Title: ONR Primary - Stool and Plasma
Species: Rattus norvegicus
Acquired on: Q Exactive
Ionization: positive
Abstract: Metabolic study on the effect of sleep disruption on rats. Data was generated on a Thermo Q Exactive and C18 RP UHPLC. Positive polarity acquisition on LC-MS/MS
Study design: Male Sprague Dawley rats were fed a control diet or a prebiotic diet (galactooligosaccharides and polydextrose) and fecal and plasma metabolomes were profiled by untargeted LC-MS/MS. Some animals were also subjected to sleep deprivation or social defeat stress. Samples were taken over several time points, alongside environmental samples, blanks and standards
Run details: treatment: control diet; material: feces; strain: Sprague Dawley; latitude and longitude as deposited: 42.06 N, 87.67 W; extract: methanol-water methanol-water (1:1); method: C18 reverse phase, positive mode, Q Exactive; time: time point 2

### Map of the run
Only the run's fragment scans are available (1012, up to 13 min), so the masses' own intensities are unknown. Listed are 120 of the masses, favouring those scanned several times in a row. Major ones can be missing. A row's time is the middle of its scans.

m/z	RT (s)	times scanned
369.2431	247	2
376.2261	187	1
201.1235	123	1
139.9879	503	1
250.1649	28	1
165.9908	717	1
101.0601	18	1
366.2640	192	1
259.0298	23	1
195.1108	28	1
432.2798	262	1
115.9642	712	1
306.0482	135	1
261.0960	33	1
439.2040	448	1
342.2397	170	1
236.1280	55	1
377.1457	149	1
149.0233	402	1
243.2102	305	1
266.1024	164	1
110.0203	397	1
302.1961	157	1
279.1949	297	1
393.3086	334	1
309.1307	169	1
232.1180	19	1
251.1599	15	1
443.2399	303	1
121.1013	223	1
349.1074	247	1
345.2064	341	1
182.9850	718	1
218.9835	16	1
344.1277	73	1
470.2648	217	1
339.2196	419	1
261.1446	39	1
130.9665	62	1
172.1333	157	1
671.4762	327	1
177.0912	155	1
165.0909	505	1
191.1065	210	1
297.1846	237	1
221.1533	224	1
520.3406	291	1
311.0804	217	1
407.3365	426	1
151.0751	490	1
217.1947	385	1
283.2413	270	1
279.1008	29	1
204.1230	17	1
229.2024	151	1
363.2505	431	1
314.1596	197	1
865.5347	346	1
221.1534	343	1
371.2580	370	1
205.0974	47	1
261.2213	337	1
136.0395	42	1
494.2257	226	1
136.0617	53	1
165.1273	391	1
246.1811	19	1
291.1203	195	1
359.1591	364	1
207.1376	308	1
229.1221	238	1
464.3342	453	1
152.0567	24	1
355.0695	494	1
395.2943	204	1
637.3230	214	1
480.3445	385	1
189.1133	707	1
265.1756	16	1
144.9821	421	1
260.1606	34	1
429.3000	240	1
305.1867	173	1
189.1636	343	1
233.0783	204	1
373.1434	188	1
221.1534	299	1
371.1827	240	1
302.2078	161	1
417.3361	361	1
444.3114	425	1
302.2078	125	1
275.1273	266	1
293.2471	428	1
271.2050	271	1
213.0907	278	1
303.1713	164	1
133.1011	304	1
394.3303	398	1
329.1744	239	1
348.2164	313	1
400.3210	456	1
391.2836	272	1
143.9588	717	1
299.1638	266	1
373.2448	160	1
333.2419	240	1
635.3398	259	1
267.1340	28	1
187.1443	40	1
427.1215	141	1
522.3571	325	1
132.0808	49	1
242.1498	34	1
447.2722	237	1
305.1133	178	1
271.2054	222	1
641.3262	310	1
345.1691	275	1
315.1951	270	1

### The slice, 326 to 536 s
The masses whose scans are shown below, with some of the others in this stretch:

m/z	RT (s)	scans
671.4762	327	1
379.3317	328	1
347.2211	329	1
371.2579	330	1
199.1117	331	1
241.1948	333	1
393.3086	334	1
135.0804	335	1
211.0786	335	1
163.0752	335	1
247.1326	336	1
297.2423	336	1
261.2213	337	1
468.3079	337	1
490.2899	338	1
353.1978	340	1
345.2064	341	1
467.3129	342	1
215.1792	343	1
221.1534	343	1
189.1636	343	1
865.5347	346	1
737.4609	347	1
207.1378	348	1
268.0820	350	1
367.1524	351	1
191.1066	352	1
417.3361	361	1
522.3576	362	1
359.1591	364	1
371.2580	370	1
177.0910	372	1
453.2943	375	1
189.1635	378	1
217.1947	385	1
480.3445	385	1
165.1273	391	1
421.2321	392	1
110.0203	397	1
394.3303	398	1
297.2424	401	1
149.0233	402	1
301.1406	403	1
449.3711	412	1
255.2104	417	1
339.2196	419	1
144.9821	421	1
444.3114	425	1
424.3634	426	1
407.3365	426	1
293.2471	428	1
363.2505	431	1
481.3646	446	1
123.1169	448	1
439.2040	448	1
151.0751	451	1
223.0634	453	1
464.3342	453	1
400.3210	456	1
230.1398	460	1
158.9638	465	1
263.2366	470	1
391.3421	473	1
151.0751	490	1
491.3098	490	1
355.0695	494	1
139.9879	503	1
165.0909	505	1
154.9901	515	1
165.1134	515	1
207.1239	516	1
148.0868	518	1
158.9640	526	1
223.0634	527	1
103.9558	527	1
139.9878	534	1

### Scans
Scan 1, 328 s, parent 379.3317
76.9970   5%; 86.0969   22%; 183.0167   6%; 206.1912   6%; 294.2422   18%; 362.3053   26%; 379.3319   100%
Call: Ion formula C23H43N2O2+; adduct and structure open. Estimated probability 0.97.
Assigned peaks: 86.0969 C5H12N+; 206.1912 C14H24N+; 294.2422 C18H32NO2+ (loss of C5H11N); 362.3053 C23H40NO2+ (loss of NH3); 379.3319 precursor
Chance of each structure for C23H39NO2 [M+NH4]+: C=C1CCCC2(C)CC3OC(=O)C(CNC(C)CCCC(C)C)C3CC12, p=0.25; other, p=0.75

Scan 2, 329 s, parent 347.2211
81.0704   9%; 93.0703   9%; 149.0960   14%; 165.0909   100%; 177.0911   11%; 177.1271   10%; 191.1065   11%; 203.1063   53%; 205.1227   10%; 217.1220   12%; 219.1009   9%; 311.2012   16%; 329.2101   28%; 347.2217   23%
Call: Likely formula C21H30O4 ([M+H]+, ion C21H31O4+). Estimated probability 0.94.
Assigned peaks: 81.0704 C6H9+; 93.0703 C7H9+; 149.0960 C10H13O+; 165.0909 C10H13O2+; 177.0911 C11H13O2+; 177.1271 C12H17O+; 191.1065 C12H15O2+; 203.1063 C13H15O2+; 205.1227 C13H17O2+; 217.1220 C14H17O2+; 219.1009 C13H15O3+; 311.2012 C21H27O2+ (loss of 2 H2O); 347.2217 precursor
Chance of each structure for C21H30O4 [M+H]+: Cc1c(C)c2c(c(C)c1O)C=CC(C)(CCCC(C)CCC(=O)O)O2 (in silico), p=0.13; other, p=0.87

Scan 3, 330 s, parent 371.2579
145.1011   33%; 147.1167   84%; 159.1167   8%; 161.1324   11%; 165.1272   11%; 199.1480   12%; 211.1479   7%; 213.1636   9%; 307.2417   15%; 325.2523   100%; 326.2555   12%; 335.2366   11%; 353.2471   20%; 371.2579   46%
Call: Ion formula C24H35O3+; adduct and structure open. Estimated probability 1.00.
Assigned peaks: 145.1011 C11H13+; 147.1167 C11H15+; 159.1167 C12H15+; 161.1324 C12H17+; 165.1272 C11H17O+; 199.1480 C15H19+; 211.1479 C16H19+; 213.1636 C16H21+; 307.2417 C23H31+ (loss of CH2O2 + H2O); 325.2523 C23H33O+ (loss of CH2O2); 335.2366 C24H31O+ (loss of 2 H2O); 353.2471 C24H33O2+ (loss of H2O); 371.2579 precursor

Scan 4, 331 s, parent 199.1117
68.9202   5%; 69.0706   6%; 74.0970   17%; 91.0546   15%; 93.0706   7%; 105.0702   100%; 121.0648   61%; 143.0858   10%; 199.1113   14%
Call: Ion formula C14H15O+; adduct and structure open. Estimated probability 1.00.
Assigned peaks: 69.0706 C5H9+; 91.0546 C7H7+; 93.0706 C7H9+; 105.0702 C8H9+ (loss of C6H6O); 121.0648 C8H9O+ (loss of C6H6); 143.0858 C11H11+ (loss of C3H4O); 199.1113 precursor

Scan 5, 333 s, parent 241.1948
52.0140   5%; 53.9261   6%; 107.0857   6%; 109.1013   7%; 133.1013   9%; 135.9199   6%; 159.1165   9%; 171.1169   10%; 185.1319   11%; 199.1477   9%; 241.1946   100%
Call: Ion formula C18H25+; adduct and structure open. Estimated probability 0.93.
Assigned peaks: 107.0857 C8H11+; 109.1013 C8H13+; 133.1013 C10H13+; 159.1165 C12H15+ (loss of C6H10); 171.1169 C13H15+ (loss of C5H10); 185.1319 C14H17+ (loss of C4H8); 199.1477 C15H19+ (loss of C3H6); 241.1946 precursor
Chance of each structure for C18H26O [M+H-H2O]+: CC1=CCC2C(C)(CCC3C(C)=CCCC32C)C1=O, p=0.14; CC1=CC2=C(CC1)CCC1C(C)(C=O)CCCC21C, p=0.07; CC(C=CC=C(C)C=CC1=C(C)CCCC1C)=CO, p=0.04; CC(C=CC1=C(C)CCCC1)=CC=CC(C)=CCO, p=0.04; other, p=0.71

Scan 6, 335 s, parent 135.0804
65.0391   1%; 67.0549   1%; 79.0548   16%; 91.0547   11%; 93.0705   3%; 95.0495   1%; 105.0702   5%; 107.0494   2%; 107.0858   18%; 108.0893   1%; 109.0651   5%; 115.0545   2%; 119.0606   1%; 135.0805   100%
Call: Ion formula C9H11O+; adduct and structure open. Estimated probability 1.00.
Assigned peaks: 65.0391 C5H5+ (loss of C4H6O); 67.0549 C5H7+ (loss of C4H4O); 79.0548 C6H7+ (loss of C3H4O); 91.0547 C7H7+ (loss of C2H4O); 93.0705 C7H9+ (loss of C2H2O); 95.0495 C6H7O+ (loss of C3H4); 105.0702 C8H9+ (loss of CH2O); 107.0494 C7H7O+ (loss of C2H4); 107.0858 C8H11+ (loss of CO); 109.0651 C7H9O+ (loss of C2H2); 135.0805 precursor

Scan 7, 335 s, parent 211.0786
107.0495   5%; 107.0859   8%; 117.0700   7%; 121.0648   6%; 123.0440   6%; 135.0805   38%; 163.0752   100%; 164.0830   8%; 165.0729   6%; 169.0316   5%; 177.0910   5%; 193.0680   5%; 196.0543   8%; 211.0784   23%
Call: Ion formula C11H15O2S+; adduct and structure open. Estimated probability 1.00.
Assigned peaks: 107.0495 C7H7O+; 107.0859 C8H11+; 117.0700 C9H9+ (loss of C2H6O2S); 121.0648 C8H9O+ (loss of C3H6OS); 123.0440 C7H7O2+ (loss of C4H8S); 135.0805 C9H11O+ (loss of C2H4OS); 163.0752 C10H11O2+ (loss of CH4S); 165.0729 C10H13S+ (loss of CH2O2); 169.0316 C8H9O2S+ (loss of C3H6); 177.0910 C11H13O2+ (loss of H2S); 193.0680 C11H13OS+ (loss of H2O); 211.0784 precursor

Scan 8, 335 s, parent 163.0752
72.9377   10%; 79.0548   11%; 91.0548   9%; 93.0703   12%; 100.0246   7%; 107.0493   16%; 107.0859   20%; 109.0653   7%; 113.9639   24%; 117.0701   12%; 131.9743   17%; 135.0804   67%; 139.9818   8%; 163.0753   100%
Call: Ion formula C10H11O2+; adduct and structure open. Estimated probability 1.00.
Assigned peaks: 79.0548 C6H7+ (loss of C4H4O2); 91.0548 C7H7+ (loss of C3H4O2); 93.0703 C7H9+ (loss of C3H2O2); 107.0493 C7H7O+ (loss of C3H4O); 107.0859 C8H11+ (loss of C2O2); 109.0653 C7H9O+ (loss of C3H2O); 117.0701 C9H9+ (loss of CH2O2); 135.0804 C9H11O+ (loss of CO); 163.0753 precursor

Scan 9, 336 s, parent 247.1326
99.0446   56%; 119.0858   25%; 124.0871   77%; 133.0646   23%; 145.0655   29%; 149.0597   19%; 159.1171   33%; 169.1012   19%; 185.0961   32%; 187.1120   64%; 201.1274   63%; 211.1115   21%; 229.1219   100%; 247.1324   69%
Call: Ion formula C15H19O3+; adduct and structure open. Estimated probability 1.00.
Assigned peaks: 99.0446 C5H7O2+; 119.0858 C9H11+; 133.0646 C9H9O+; 145.0655 C10H9O+; 149.0597 C9H9O2+ (loss of C6H10O); 159.1171 C12H15+ (loss of C3H4O3); 169.1012 C13H13+ (loss of C2H6O3); 185.0961 C13H13O+ (loss of C2H6O2); 187.1120 C13H15O+ (loss of C2H4O2); 201.1274 C14H17O+ (loss of CH2O2); 211.1115 C15H15O+ (loss of 2 H2O); 229.1219 C15H17O2+ (loss of H2O); 247.1324 precursor

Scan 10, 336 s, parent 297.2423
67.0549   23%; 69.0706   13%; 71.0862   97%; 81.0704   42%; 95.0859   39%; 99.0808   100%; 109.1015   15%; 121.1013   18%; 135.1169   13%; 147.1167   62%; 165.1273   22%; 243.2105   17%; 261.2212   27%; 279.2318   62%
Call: Ion formula C18H33O3+; adduct and structure open. Estimated probability 1.00.
Assigned peaks: 67.0549 C5H7+; 69.0706 C5H9+; 71.0862 C5H11+; 81.0704 C6H9+; 95.0859 C7H11+; 99.0808 C6H11O+; 109.1015 C8H13+; 121.1013 C9H13+; 135.1169 C10H15+; 147.1167 C11H15+; 165.1273 C11H17O+; 243.2105 C18H27+ (loss of 3 H2O); 261.2212 C18H29O+ (loss of 2 H2O); 279.2318 C18H31O2+ (loss of H2O)

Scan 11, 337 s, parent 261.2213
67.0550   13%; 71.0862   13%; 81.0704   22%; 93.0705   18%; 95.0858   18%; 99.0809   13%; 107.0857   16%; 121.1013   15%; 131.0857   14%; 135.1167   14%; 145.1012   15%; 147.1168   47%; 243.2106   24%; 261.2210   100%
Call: Ion formula C18H29O+; adduct and structure open. Estimated probability 1.00.
Assigned peaks: 67.0550 C5H7+; 71.0862 C5H11+; 81.0704 C6H9+; 93.0705 C7H9+; 95.0858 C7H11+; 99.0809 C6H11O+; 107.0857 C8H11+; 121.1013 C9H13+; 131.0857 C10H11+; 135.1167 C10H15+; 145.1012 C11H13+; 147.1168 C11H15+; 243.2106 C18H27+ (loss of H2O); 261.2210 precursor

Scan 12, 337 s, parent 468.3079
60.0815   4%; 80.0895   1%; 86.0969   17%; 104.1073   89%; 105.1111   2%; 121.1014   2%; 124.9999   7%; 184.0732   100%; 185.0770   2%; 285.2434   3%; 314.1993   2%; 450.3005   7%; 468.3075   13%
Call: [M+H]+ of LPC 14:0, C22H46NO7P (rule-based lipid annotation). The spectrum gives chain length, not branching or attachment site.
Assigned peaks: 60.0815 C3H10N+; 86.0969 C5H12N+; 104.1073 C5H14NO+; 124.9999 C2H6O4P+; 184.0732 C5H15NO4P+; 468.3075 precursor

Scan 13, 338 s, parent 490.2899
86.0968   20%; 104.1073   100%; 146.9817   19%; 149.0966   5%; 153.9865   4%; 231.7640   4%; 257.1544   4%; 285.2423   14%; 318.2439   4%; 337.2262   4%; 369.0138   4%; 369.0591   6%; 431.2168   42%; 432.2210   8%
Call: Comes out with scan 12, and the two masses fit one molecule, C22H46NO7P, as [M+H]+ there and [M+Na]+ here. C22H46NO7P, seen as [M+Na]+: LPC 14:0.
Assigned peaks: 86.0968 C5H12N+; 104.1073 C5H14NO+; 146.9817 C2H5NaO4P+; 285.2423 C17H33O3+; 431.2168 C19H37NaO7P+ (loss of C3H9N)

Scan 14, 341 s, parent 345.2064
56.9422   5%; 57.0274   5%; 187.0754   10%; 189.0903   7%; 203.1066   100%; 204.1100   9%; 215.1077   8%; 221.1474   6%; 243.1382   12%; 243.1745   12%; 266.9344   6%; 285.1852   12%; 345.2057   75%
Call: Likely formula C21H28O4 ([M+H]+, ion C21H29O4+). Estimated probability 0.97.
Assigned peaks: 187.0754 C12H11O2+; 189.0903 C12H13O2+; 203.1066 C13H15O2+; 215.1077 C14H15O2+; 243.1382 C16H19O2+; 243.1745 C17H23O+; 285.1852 C19H25O2+ (loss of C2H4O2); 345.2057 precursor
Chance of each structure for C21H28O4 [M+H]+: COC(=O)C1(C)CCCC2(C)c3cc(O)c(C(C)C)cc3C(=O)CC12, p=0.13; COC(=O)C1(C)CCCC2(C)c3cc(OC)c(C(C)=O)cc3CCC12, p=0.10; COC(=O)C1(C)CCCC2(C)c3ccc(C(C)C)cc3OC(=O)CC12, p=0.05; other, p=0.72

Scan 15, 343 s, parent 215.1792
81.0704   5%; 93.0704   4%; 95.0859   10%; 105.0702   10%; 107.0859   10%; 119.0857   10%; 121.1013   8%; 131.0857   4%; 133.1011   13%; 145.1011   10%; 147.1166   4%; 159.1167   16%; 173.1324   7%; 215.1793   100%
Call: Ion formula C16H23+; adduct and structure open. Estimated probability 1.00.
Assigned peaks: 81.0704 C6H9+; 93.0704 C7H9+; 95.0859 C7H11+; 105.0702 C8H9+; 107.0859 C8H11+; 119.0857 C9H11+ (loss of C7H12); 121.1013 C9H13+ (loss of C7H10); 131.0857 C10H11+ (loss of C6H12); 133.1011 C10H13+ (loss of C6H10); 145.1011 C11H13+ (loss of C5H10); 147.1166 C11H15+ (loss of C5H8); 159.1167 C12H15+ (loss of C4H8); 173.1324 C13H17+ (loss of C3H6); 215.1793 precursor

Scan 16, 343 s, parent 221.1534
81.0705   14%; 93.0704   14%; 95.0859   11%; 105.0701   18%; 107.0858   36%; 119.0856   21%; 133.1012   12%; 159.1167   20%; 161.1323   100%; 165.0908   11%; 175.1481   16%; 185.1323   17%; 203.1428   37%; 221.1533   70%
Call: Likely formula C14H20O2 ([M+H]+, ion C14H21O2+). Estimated probability 0.86.
Assigned peaks: 81.0705 C6H9+; 93.0704 C7H9+; 95.0859 C7H11+; 105.0701 C8H9+; 107.0858 C8H11+; 119.0856 C9H11+; 133.1012 C10H13+ (loss of C4H8O2); 159.1167 C12H15+ (loss of C2H6O2); 161.1323 C12H17+ (loss of C2H4O2); 165.0908 C10H13O2+ (loss of C4H8); 175.1481 C13H19+ (loss of CH2O2); 185.1323 C14H17+ (loss of 2 H2O); 203.1428 C14H19O+ (loss of H2O); 221.1533 precursor

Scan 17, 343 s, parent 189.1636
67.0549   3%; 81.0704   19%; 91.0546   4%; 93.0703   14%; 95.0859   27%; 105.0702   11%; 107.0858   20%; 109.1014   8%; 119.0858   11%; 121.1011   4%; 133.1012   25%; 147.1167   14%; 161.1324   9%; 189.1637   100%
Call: Ion formula C14H21+; adduct and structure open. Estimated probability 1.00.
Assigned peaks: 67.0549 C5H7+; 81.0704 C6H9+; 91.0546 C7H7+ (loss of C7H14); 93.0703 C7H9+ (loss of C7H12); 95.0859 C7H11+ (loss of C7H10); 105.0702 C8H9+ (loss of C6H12); 107.0858 C8H11+ (loss of C6H10); 109.1014 C8H13+ (loss of C6H8); 119.0858 C9H11+ (loss of C5H10); 121.1011 C9H13+ (loss of C5H8); 133.1012 C10H13+ (loss of C4H8); 147.1167 C11H15+ (loss of C3H6); 161.1324 C12H17+ (loss of C2H4); 189.1637 precursor

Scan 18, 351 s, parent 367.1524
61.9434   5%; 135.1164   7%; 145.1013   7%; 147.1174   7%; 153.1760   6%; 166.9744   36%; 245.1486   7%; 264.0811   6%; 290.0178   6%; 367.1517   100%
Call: Fragments with one fitting formula: 147.1174 C11H15+, 145.1013 C11H13+, 135.1164 C10H15+. Formula candidates: C15H28O8P+ 0.09.

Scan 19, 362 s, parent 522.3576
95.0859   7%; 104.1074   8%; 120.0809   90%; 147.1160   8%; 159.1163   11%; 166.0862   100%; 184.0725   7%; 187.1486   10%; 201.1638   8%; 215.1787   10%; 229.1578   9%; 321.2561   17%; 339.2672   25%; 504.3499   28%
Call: Likely formula C33H49NO5 ([M+H-H2O]+, ion C33H48NO4+). Estimated probability 0.92.
Assigned peaks: 95.0859 C7H11+; 104.1074 C5H14NO+; 120.0809 C8H10N+; 147.1160 C11H15+; 159.1163 C12H15+; 166.0862 C9H12NO2+; 187.1486 C14H19+; 201.1638 C15H21+; 215.1787 C16H23+
Chance of each structure: Phe-DCA, CC(CCC(=O)NC(Cc1ccccc1)C(=O)O)C1CCC2C3CCC4CC(O)CCC4(C)C3CC(O)C12C as [M+H-H2O]+, p=0.10; CC(CCC(=O)NC(Cc1ccccc1)C(=O)O)C1CCC2C3CC=C4CC(O)CCC4(C)C3CCC12C as [M+H]+, p=0.09; Phenylalanine conjugated chenodeoxycholic acid, CC(CCC(=O)NC(Cc1ccccc1)C(=O)O)C1CCC2C3C(O)CC4CC(O)CCC4(C)C3CCC12C as [M+H-H2O]+, p=0.05; other, p=0.76

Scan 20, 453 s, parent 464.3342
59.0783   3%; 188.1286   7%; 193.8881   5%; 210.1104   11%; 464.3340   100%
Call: Ion formula probably C25H47NNaO5+. Estimated probability 0.64.
Assigned peaks: 188.1286 C9H18NO3+; 210.1104 C9H17NNaO3+; 464.3340 precursor

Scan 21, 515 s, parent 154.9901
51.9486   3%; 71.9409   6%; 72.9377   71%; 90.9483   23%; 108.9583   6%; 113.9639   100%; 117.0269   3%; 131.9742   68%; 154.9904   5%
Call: Reads as inorganic or metal-containing ion. Estimated probability 0.80.

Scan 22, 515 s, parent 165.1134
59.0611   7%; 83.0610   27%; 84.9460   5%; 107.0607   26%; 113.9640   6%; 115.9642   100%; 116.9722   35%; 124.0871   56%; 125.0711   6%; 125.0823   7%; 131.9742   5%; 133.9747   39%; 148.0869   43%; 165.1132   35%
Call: Ion formula probably C8H13N4+.

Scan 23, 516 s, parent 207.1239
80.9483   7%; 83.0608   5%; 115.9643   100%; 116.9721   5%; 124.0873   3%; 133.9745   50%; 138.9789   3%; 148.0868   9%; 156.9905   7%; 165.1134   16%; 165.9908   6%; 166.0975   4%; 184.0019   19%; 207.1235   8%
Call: Ion formula C10H15N4O+; adduct and structure open. This scan alone may not settle the call. Some main peaks are unassigned, so the spectrum may be mixed.

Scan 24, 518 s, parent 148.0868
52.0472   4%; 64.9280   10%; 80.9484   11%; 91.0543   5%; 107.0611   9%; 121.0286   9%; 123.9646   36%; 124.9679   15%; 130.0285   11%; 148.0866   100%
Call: Ion formula probably C8H10N3+.

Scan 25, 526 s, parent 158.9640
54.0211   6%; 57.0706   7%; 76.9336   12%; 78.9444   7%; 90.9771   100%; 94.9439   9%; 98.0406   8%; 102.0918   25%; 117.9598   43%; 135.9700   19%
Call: Reads as salt cluster ion. Estimated probability 0.80.

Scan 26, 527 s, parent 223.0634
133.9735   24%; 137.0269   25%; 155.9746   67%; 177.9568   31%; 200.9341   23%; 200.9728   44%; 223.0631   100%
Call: Reads as metal adduct ion. Estimated probability 0.56.

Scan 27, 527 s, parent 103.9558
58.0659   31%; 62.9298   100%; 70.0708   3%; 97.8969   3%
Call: Reads as inorganic or metal-containing ion. This scan alone may not settle the call. Estimated probability 0.74.

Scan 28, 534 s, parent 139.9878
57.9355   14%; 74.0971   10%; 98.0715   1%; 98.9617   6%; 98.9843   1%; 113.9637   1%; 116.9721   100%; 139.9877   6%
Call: Likely nickel adduct ion: NiC4H6N2+. Estimated probability 0.60.

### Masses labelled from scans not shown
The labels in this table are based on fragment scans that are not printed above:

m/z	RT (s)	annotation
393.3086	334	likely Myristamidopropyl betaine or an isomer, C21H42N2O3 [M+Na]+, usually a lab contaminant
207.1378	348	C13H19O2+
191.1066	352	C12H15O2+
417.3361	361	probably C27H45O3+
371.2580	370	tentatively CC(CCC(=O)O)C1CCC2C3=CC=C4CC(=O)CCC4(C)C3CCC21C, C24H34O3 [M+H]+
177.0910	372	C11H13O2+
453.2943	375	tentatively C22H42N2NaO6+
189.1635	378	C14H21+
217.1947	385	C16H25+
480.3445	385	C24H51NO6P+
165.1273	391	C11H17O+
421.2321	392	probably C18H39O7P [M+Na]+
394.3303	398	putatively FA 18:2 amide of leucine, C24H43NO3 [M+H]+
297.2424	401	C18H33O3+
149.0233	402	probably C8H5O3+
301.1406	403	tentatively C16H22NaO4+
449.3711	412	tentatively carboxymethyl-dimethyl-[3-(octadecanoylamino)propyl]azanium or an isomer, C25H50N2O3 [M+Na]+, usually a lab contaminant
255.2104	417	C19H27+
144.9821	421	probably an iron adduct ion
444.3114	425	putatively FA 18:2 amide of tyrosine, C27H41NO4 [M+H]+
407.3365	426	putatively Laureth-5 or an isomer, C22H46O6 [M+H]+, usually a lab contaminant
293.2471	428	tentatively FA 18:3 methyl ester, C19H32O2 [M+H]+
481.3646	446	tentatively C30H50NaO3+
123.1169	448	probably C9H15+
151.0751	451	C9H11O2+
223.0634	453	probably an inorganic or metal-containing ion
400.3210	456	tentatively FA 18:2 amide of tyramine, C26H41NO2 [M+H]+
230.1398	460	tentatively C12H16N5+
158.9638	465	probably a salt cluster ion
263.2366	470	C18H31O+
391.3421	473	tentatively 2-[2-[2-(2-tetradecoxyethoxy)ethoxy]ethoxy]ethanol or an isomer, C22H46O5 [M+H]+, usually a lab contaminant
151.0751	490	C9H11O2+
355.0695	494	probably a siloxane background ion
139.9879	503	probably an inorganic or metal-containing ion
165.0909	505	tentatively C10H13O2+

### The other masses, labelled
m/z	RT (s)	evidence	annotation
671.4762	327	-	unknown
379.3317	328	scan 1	C23H43N2O2+
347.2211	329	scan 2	probably C21H30O4 [M+H]+
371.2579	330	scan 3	C24H35O3+
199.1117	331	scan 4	C14H15O+
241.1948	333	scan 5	C18H25+
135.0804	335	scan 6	C9H11O+
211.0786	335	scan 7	C11H15O2S+
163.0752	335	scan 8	C10H11O2+
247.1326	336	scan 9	C15H19O3+
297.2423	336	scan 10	C18H33O3+
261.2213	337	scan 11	C18H29O+
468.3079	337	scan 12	LPC 14:0, C22H46NO7P [M+H]+
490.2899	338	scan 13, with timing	probably [M+Na]+ of the molecule that gives 468.3079 (LPC 14:0)
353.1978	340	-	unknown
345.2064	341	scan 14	probably C21H28O4 [M+H]+
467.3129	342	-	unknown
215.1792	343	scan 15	C16H23+
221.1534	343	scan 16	probably C14H20O2 [M+H]+
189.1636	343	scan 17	C14H21+
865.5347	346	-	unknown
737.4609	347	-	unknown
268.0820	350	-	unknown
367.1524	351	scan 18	unknown
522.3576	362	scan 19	probably C33H49NO5 [M+H-H2O]+
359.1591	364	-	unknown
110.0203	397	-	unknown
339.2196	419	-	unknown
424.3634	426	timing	probably [M+NH4]+ of the molecule that gives 407.3365 (putatively Laureth-5 or an isomer), usually a lab contaminant
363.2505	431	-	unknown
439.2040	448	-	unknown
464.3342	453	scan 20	tentatively C25H47NNaO5+
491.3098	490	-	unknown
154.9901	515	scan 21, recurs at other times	probably an inorganic or metal-containing ion (perhaps background, or a peak's tail)
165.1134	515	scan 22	tentatively C8H13N4+
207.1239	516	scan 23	probably C10H15N4O+ (the spectrum may be mixed)
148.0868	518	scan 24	tentatively C8H10N3+
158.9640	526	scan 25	probably a salt cluster ion
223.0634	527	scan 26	probably a metal adduct ion
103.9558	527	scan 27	probably an inorganic or metal-containing ion
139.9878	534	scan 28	probably a nickel adduct ion

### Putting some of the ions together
- At 337 s, 2 masses probably come from one molecule, LPC 14:0 (C22H46NO7P): 468.3079 [M+H]+ and 490.2899 [M+Na]+.
- At 426 s, 2 masses probably come from one molecule, putatively Laureth-5 or an isomer (C22H46O6), usually a lab contaminant: 407.3365 [M+H]+ and 424.3634 [M+NH4]+.